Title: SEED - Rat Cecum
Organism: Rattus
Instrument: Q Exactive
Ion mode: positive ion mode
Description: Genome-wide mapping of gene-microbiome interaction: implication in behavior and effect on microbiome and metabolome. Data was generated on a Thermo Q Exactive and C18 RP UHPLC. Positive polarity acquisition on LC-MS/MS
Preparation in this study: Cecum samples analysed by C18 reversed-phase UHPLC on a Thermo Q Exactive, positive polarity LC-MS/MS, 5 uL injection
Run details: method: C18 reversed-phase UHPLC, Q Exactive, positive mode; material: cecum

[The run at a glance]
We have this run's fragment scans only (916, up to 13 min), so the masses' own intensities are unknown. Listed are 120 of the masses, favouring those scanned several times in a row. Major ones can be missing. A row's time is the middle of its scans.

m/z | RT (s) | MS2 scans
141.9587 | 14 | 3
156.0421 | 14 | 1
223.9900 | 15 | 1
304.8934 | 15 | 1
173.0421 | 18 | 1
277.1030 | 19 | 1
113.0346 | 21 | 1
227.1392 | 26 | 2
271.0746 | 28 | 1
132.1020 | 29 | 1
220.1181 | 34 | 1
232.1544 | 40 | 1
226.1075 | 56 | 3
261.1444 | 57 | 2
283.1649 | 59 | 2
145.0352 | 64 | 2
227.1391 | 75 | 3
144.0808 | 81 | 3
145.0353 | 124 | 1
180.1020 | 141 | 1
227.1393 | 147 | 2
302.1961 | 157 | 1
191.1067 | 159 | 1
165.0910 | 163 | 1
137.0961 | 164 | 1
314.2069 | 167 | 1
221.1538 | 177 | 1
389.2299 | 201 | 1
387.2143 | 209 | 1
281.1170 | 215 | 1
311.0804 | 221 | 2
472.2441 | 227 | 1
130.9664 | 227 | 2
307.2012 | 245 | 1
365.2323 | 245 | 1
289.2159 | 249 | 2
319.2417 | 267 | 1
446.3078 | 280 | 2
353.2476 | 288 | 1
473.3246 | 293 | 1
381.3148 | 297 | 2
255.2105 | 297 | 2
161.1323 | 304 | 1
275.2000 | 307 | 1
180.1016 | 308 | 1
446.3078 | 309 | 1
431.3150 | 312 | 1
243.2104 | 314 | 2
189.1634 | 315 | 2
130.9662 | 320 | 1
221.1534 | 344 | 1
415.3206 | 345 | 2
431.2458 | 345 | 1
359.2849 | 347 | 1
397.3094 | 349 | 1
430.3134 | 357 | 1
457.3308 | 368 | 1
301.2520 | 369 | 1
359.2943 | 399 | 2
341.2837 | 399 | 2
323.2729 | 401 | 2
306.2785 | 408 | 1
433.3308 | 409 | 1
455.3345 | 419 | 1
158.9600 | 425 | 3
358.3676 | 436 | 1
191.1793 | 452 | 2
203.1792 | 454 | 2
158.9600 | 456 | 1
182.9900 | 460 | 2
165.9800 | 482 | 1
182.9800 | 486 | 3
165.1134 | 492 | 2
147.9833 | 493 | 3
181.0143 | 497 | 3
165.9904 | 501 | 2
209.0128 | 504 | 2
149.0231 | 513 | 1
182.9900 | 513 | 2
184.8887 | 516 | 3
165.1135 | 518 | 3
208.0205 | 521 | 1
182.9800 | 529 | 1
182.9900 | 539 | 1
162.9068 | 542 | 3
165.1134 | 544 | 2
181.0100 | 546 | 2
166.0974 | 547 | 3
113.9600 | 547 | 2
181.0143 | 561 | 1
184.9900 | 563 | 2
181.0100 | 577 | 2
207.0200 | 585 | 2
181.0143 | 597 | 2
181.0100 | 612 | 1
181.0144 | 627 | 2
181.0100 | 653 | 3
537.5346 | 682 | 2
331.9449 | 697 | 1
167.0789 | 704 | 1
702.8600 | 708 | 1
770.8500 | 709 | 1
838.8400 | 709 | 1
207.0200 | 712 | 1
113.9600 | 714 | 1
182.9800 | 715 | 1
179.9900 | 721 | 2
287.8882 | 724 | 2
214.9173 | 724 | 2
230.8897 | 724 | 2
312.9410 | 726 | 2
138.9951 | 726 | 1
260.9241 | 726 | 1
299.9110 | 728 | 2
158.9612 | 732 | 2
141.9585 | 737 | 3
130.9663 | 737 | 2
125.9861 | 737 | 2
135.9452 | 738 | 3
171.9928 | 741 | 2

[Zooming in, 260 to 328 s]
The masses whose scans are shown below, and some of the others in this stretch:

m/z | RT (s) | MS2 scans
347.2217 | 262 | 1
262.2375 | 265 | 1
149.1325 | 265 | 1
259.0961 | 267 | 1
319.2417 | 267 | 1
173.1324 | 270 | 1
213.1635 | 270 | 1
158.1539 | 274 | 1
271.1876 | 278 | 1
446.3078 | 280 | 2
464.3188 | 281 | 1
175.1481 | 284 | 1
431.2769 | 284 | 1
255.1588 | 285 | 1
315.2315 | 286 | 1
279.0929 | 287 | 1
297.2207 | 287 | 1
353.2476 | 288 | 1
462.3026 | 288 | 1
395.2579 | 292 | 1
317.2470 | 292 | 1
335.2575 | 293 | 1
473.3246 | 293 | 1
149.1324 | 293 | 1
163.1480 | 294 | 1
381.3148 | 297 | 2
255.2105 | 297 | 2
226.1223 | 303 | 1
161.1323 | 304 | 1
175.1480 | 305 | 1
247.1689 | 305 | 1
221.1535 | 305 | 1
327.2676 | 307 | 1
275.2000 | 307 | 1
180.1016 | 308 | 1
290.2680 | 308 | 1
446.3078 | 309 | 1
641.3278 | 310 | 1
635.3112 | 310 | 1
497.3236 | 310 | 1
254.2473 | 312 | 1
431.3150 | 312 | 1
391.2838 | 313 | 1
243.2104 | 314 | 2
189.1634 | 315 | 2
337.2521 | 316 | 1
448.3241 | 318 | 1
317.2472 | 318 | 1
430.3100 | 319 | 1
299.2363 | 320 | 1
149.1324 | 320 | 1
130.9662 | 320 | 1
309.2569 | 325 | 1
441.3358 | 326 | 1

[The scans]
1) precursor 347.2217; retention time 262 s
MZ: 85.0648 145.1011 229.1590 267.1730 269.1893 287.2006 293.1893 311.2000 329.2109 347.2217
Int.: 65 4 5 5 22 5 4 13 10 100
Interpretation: Likely formula C21H30O4 ([M+H]+, ion C21H31O4+). Class: Steroids and steroid derivatives.
Chance of each structure for C21H30O4 [M+H]+:
  CC(=O)C1CCC2C3=CC(=O)C4CC(O)CCC4(C)C3C(O)CC12C 0.11
  CC(=O)C1CCC2C3=CC(=O)C4CC(O)C(O)CC4(C)C3CCC12C 0.06
  CC(=O)C1CCC2C3C(=O)C=C4CC(O)CCC4(C)C3C(O)CC12C 0.05
  CC(=O)C1CCC2C3CC(O)C4=CC(=O)CC(O)C4(C)C3CCC12C 0.04
  none of these 0.74
Annotated peaks:
  85.0648 C5H9O+
  145.1011 C11H13+
  229.1590 C16H21O+
  267.1730 C19H23O+
  269.1893 C19H25O+
  287.2006 C19H27O2+
  293.1893 C21H25O+
  311.2000 C21H27O2+
  329.2109 C21H29O3+
  347.2217 C21H31O4+ precursor

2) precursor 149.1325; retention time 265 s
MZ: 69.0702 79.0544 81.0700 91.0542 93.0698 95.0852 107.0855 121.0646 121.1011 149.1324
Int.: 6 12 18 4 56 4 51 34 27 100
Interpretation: Ion formula C11H17+; adduct and structure open.
Annotated peaks:
  69.0702 C5H9+
  79.0544 C6H7+
  81.0700 C6H9+
  91.0542 C7H7+
  93.0698 C7H9+
  95.0852 C7H11+
  107.0855 C8H11+
  121.1011 C9H13+
  149.1324 C11H17+ precursor

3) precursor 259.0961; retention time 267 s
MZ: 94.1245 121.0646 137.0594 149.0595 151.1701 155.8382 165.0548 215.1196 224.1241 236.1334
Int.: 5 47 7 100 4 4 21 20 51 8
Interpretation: O-Desmethylangolensin, CC(C(=O)c1ccc(O)cc1O)c1ccc(O)cc1; C15H14O4, [M+H]+. No standard was run. Class: Stilbenes.
Chance of each structure for C15H14O4 [M+H]+:
  O-Desmethylangolensin, CC(C(=O)c1ccc(O)cc1O)c1ccc(O)cc1 0.91
  none of these 0.09
Annotated peaks:
  121.0646 C8H9O+ (*C(C)c1ccc(O)cc1)
  137.0594 C8H9O2+
  149.0595 C9H9O2+ (*C(=O)C(C)c1ccc(O)cc1)
  165.0548 C9H9O3+ (*C(C)C(=O)c1ccc(O)cc1O)

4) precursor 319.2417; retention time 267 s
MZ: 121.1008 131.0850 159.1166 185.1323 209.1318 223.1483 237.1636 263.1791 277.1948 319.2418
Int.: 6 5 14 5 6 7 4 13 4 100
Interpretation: Best ion formula, uncertain: C24H31+.
Annotated peaks:
  121.1008 C9H13+
  131.0850 C10H11+
  159.1166 C12H15+
  185.1323 C14H17+
  209.1318 C16H17+
  223.1483 C17H19+
  237.1636 C18H21+
  263.1791 C20H23+
  277.1948 C21H25+
  319.2418 C24H31+ precursor

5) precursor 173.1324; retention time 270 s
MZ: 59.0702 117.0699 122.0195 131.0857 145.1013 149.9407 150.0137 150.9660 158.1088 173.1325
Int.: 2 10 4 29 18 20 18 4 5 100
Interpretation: Ion formula C13H17+; adduct and structure open.
Chance of each structure:
  1,4,4-trimethyl-2,3-dihydronaphthalen-1-ol, CC1(C)CCC(C)(O)c2ccccc21 as [M+H-H2O]+ 0.18
  1,1,6-Trimethyl-1,2-dihydronaphthalene, Cc1ccc2c(c1)C=CCC2(C)C as [M+H]+ 0.06
  2-(5,6,7,8-tetrahydronaphthalen-2-yl)propan-2-ol, CC(C)(O)c1ccc2c(c1)CCCC2 as [M+H-H2O]+ 0.05
  none of these 0.71
Annotated peaks:
  117.0699 C9H9+
  131.0857 C10H11+
  145.1013 C11H13+
  158.1088 C12H14+•
  173.1325 C13H17+ precursor

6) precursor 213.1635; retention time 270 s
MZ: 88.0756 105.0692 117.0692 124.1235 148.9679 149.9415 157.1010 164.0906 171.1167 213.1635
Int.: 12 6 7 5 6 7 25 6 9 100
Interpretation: Ion formula C16H21+; adduct and structure open.
Chance of each structure for C16H22O [M+H-H2O]+:
  1,1,4a-trimethyl-3,4,9,9a-tetrahydro-2H-fluoren-9-ol, CC1(C)CCCC2(C)c3ccccc3C(O)C12 0.06
  3,7-dimethyl-1-phenylocta-2,6-dien-1-ol, CC(C)=CCCC(C)=CC(O)c1ccccc1 0.04
  1,4a-dimethyl-2,3,4,9,10,10a-hexahydrophenanthren-1-ol, CC1(O)CCCC2(C)c3ccccc3CCC12 0.03
  none of these 0.87
Annotated peaks:
  105.0692 C8H9+
  117.0692 C9H9+
  157.1010 C12H13+
  171.1167 C13H15+
  213.1635 C16H21+ precursor

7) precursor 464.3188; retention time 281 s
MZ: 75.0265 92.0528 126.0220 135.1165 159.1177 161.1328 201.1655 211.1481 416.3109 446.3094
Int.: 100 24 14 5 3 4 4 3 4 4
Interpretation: Likely formula C27H45NO3S ([M+H]+, ion C27H46NO3S+). Class: Steroids and steroid derivatives.
Chance of each structure for C27H45NO3S [M+H]+:
  CSCCNC(=O)CCC(C)C1CCC2C3C(=O)CC4CC(O)CCC4(C)C3CCC12C (in silico) 0.15
  none of these 0.85
Annotated peaks:
  75.0265 C3H7S+
  92.0528 C3H10NS+
  126.0220 C2H8NO3S+
  135.1165 C10H15+
  161.1328 C12H17+

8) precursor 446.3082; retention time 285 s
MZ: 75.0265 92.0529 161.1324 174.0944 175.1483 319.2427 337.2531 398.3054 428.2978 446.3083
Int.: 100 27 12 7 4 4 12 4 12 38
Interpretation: Appears at about the same time as scan 7, and together they fit one molecule, C27H45NO3S, as [M+H]+ there and [M+H-H2O]+ here. The ion is then C27H44NO2S+.
Chance of each structure:
  CSCCNC(=O)CCC(C)C1CCC2C3C(O)C(O)C4CC(O)CCC4(C)C3CCC12C as [M+H-2H2O]+ 0.17
  CSCCNC(=O)CCC(C)C1CCC2C3C(O)CC4CC(=O)CCC4(C)C3CCC12C as [M+H-H2O]+ (in silico) 0.06
  none of these 0.77
Annotated peaks:
  75.0265 C3H7S+
  92.0529 C3H10NS+
  161.1324 C12H17+
  174.0944 C8H16NOS+
  175.1483 C13H19+
  319.2427 C24H31+
  337.2531 C24H33O+
  428.2978 C27H42NOS+
  446.3083 C27H44NO2S+ precursor

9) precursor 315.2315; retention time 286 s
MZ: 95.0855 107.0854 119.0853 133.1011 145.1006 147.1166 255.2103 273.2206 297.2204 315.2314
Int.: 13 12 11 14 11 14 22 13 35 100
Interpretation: Ion formula C21H31O2+; adduct and structure open. Class: Steroids and steroid derivatives.
Chance of each structure:
  5beta-pregn-11-ene-3,20-dione, CC(=O)C1CCC2C3CCC4CC(=O)CCC4(C)C3C=CC12C as [M+H]+ 0.37
  5beta-dihydrodeoxycorticosterone, CC12CCC(=O)CC1CCC1C2CCC2(C)C(C(=O)CO)CCC12 as [M+H-H2O]+ 0.04
  none of these 0.59
Annotated peaks:
  95.0855 C7H11+
  107.0854 C8H11+
  119.0853 C9H11+
  133.1011 C10H13+
  145.1006 C11H13+
  147.1166 C11H15+
  255.2103 C19H27+
  273.2206 C19H29O+
  297.2204 C21H29O+
  315.2314 C21H31O2+ precursor

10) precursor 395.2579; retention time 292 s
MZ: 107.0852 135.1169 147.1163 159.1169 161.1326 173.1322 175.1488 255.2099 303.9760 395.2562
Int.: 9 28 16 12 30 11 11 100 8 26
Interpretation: Ion formula C26H35O3+; adduct and structure open. Another ion of the same compound would help confirm this.
Annotated peaks:
  107.0852 C8H11+
  135.1169 C10H15+
  147.1163 C11H15+
  159.1169 C12H15+
  161.1326 C12H17+
  173.1322 C13H17+
  175.1488 C13H19+
  255.2099 C19H27+
  395.2562 C26H35O3+ precursor

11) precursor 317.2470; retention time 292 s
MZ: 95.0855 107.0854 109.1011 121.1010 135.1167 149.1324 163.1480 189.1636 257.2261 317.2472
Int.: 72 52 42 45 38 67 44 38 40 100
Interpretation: Ion formula C21H33O2+; adduct and structure open.
Annotated peaks:
  95.0855 C7H11+
  107.0854 C8H11+
  109.1011 C8H13+
  121.1010 C9H13+
  135.1167 C10H15+
  149.1324 C11H17+
  163.1480 C12H19+
  189.1636 C14H21+
  257.2261 C19H29+
  317.2472 C21H33O2+ precursor

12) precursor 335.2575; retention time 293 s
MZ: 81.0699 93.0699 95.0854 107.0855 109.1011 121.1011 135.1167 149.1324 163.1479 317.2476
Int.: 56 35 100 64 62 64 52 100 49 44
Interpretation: Ion formula C21H35O3+; adduct and structure open.
Annotated peaks:
  81.0699 C6H9+
  93.0699 C7H9+
  95.0854 C7H11+
  107.0855 C8H11+
  109.1011 C8H13+
  121.1011 C9H13+
  135.1167 C10H15+
  149.1324 C11H17+
  163.1479 C12H19+
  317.2476 C21H33O2+

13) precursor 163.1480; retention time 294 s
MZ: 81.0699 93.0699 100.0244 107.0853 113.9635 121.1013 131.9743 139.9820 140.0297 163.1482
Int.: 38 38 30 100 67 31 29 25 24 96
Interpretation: Ion formula C12H19+; adduct and structure open.
Annotated peaks:
  81.0699 C6H9+
  93.0699 C7H9+
  107.0853 C8H11+
  121.1013 C9H13+
  163.1482 C12H19+ precursor

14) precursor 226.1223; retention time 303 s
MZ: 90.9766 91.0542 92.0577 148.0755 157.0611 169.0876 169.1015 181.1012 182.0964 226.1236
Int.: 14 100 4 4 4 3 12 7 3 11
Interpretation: Ion formula C15H16NO+; adduct and structure open.
Annotated peaks:
  91.0542 C7H7+
  148.0755 C9H10NO+
  169.1015 C13H13+
  181.1012 C14H13+
  226.1236 C15H16NO+ precursor

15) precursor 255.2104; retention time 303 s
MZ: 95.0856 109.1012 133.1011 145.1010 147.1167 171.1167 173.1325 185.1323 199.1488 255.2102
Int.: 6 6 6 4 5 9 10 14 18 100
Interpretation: Ion formula C19H27+; adduct and structure open.
Annotated peaks:
  95.0856 C7H11+
  109.1012 C8H13+
  133.1011 C10H13+
  145.1010 C11H13+
  147.1167 C11H15+
  171.1167 C13H15+
  173.1325 C13H17+
  185.1323 C14H17+
  199.1488 C15H19+
  255.2102 C19H27+ precursor

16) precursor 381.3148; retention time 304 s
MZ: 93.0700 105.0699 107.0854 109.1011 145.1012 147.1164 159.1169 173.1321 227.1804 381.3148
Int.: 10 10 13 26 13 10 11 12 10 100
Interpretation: Ion formula C27H41O+; adduct and structure open. Class: Steroids and steroid derivatives.
Annotated peaks:
  93.0700 C7H9+
  105.0699 C8H9+
  107.0854 C8H11+
  109.1011 C8H13+
  145.1012 C11H13+
  147.1164 C11H15+
  159.1169 C12H15+
  173.1321 C13H17+
  227.1804 C17H23+
  381.3148 C27H41O+ precursor

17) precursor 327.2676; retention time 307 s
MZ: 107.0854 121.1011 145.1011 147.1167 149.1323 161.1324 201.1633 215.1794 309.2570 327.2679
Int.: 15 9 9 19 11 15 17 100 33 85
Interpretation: Ion formula C23H35O+; adduct and structure open. Class: Steroids and steroid derivatives.
Chance of each structure for C23H34O [M+H]+:
  C=C1C=CCC23CCC4C(CCC5CC(O)CCC54C)C2CCC13 0.07
  C#CC(C)C1CCC2C3CC=C4CC(O)CCC4(C)C3CCC12C 0.06
  CC1CC(O)CC2CCC3=C4CCC5CCCCC5C4=CCC3C12 0.03
  none of these 0.84
Annotated peaks:
  107.0854 C8H11+
  121.1011 C9H13+
  145.1011 C11H13+
  147.1167 C11H15+
  149.1323 C11H17+
  161.1324 C12H17+
  201.1633 C15H21+
  215.1794 C16H23+
  309.2570 C23H33+
  327.2679 C23H35O+ precursor

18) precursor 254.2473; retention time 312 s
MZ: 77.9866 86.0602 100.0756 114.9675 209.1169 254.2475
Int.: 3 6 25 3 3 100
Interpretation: Ion formula C16H32NO+; adduct and structure open.
Annotated peaks:
  86.0602 C4H8NO+
  100.0756 C5H10NO+
  254.2475 C16H32NO+ precursor

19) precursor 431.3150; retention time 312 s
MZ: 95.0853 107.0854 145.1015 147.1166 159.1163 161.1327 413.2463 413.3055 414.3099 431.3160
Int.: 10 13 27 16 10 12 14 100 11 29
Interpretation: Ion formula C27H43O4+; adduct and structure open. Class: Steroids and steroid derivatives.
Annotated peaks:
  95.0853 C7H11+
  107.0854 C8H11+
  145.1015 C11H13+
  147.1166 C11H15+
  159.1163 C12H15+
  161.1327 C12H17+
  413.3055 C27H41O3+
  431.3160 C27H43O4+ precursor

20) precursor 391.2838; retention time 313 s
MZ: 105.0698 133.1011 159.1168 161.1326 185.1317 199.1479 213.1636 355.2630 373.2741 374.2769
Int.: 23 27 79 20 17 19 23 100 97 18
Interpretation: Likely formula C24H38O4 ([M+H]+, ion C24H39O4+). Class: Steroids and steroid derivatives.
Chance of each structure for C24H38O4 [M+H]+:
  CC(CCC(=O)O)C1CCC2C3CC(=O)C4CC(O)CCC4(C)C3CCC12C 0.09
  3beta,7beta-Dihydroxychol-5-en-24-oic Acid, CC(CCC(=O)O)C1CCC2C3C(O)C=C4CC(O)CCC4(C)C3CCC12C 0.05
  none of these 0.86
Annotated peaks:
  105.0698 C8H9+
  133.1011 C10H13+
  159.1168 C12H15+
  161.1326 C12H17+
  185.1317 C14H17+
  199.1479 C15H19+
  213.1636 C16H21+
  355.2630 C24H35O2+
  373.2741 C24H37O3+

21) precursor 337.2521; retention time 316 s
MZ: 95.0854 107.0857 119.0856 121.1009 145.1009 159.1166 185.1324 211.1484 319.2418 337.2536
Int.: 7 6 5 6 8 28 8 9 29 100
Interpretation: Ion formula C24H33O+; adduct and structure open. Possibly formed in the source.
Annotated peaks:
  95.0854 C7H11+
  107.0857 C8H11+
  119.0856 C9H11+
  121.1009 C9H13+
  145.1009 C11H13+
  159.1166 C12H15+
  185.1324 C14H17+
  211.1484 C16H19+
  319.2418 C24H31+
  337.2536 C24H33O+ precursor

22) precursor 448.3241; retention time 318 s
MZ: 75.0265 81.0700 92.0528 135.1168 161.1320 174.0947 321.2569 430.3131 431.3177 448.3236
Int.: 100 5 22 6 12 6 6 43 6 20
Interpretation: Best ion formula, uncertain: C27H46NO2S+.
Annotated peaks:
  75.0265 C3H7S+
  81.0700 C6H9+
  92.0528 C3H10NS+
  135.1168 C10H15+
  161.1320 C12H17+
  174.0947 C8H16NOS+
  321.2569 C24H33+
  430.3131 C27H44NOS+
  448.3236 C27H46NO2S+ precursor

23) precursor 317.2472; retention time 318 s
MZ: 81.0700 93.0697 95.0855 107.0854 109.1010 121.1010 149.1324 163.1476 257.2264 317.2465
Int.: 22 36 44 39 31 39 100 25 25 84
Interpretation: Ion formula C21H33O2+; adduct and structure open.
Annotated peaks:
  81.0700 C6H9+
  93.0697 C7H9+
  95.0855 C7H11+
  107.0854 C8H11+
  109.1010 C8H13+
  121.1010 C9H13+
  149.1324 C11H17+
  163.1476 C12H19+
  257.2264 C19H29+
  317.2465 C21H33O2+ precursor

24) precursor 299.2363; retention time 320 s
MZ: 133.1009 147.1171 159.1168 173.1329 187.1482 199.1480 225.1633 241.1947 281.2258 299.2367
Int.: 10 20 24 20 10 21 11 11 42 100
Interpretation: Ion formula C21H31O+; adduct and structure open. Class: Steroids and steroid derivatives.
Annotated peaks:
  133.1009 C10H13+
  147.1171 C11H15+
  159.1168 C12H15+
  173.1329 C13H17+
  187.1482 C14H19+
  199.1480 C15H19+
  225.1633 C17H21+
  241.1947 C18H25+
  281.2258 C21H29+
  299.2367 C21H31O+ precursor

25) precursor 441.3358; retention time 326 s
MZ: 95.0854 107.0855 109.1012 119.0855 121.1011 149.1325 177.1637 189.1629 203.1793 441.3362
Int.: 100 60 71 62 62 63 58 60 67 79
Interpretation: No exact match. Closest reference: Obeticholic acid, CCC1C(O)C2C3CCC(C(C)CCC(=O)O)C3(C)CCC2C2(C)CCC(O)CC12 ([M+H-2H2O]+ 385.3101), shifted by +56.0262 (+C3H4O). Ion formula C29H45O3+. The formula is firmer than the structure.
Annotated peaks:
  95.0854 C7H11+
  107.0855 C8H11+
  109.1012 C8H13+
  119.0855 C9H11+
  121.1011 C9H13+
  149.1325 C11H17+
  177.1637 C13H21+
  189.1629 C14H21+
  203.1793 C15H23+
  441.3362 C29H45O3+ precursor

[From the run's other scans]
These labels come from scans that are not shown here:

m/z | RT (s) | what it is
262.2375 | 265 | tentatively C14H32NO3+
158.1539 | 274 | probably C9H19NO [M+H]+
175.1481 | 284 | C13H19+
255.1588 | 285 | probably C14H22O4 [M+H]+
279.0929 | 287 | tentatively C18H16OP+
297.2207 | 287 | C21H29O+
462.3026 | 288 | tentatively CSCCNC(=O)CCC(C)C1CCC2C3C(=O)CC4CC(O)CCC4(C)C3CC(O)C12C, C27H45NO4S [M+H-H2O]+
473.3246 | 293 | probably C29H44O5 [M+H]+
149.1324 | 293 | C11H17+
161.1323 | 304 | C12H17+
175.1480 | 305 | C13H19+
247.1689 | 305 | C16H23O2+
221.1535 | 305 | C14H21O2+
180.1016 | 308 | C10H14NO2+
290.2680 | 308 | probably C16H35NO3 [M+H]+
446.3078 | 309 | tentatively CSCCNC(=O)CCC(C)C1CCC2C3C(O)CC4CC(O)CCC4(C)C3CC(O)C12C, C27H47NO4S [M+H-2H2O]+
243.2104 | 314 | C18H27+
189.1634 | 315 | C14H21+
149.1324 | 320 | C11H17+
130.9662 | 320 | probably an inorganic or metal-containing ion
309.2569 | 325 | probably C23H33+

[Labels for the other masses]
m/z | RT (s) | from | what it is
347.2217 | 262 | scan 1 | probably C21H30O4 [M+H]+
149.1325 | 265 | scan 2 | C11H17+
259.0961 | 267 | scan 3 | O-Desmethylangolensin, C15H14O4 [M+H]+
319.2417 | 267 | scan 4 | tentatively C24H31+
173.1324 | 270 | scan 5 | C13H17+
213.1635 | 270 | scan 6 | C16H21+
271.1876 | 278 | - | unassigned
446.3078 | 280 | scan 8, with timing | probably [M+H-H2O]+ of the molecule that gives 464.3188 (C27H45NO3S)
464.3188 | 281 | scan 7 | probably C27H45NO3S [M+H]+
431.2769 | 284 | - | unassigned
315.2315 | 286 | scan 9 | C21H31O2+
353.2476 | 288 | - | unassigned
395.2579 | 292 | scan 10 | probably C26H35O3+
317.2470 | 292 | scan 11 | C21H33O2+
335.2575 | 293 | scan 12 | C21H35O3+
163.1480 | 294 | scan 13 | C12H19+
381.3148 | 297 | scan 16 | C27H41O+
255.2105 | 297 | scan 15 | C19H27+
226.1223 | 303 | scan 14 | C15H16NO+
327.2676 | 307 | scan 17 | C23H35O+
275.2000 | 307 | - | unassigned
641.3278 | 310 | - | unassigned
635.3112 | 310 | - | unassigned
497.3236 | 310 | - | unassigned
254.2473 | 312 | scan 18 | C16H32NO+
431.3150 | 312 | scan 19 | C27H43O4+
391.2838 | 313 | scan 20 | probably C24H38O4 [M+H]+
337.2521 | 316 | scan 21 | C24H33O+
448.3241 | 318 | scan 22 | tentatively C27H46NO2S+
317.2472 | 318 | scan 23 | C21H33O2+
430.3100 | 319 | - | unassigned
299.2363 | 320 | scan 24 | C21H31O+
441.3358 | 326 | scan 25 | C29H45O3+

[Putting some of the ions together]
- At 281 s, 2 masses probably come from one molecule, C27H45NO3S: 464.3188 [M+H]+ and 446.3078 [M+H-H2O]+.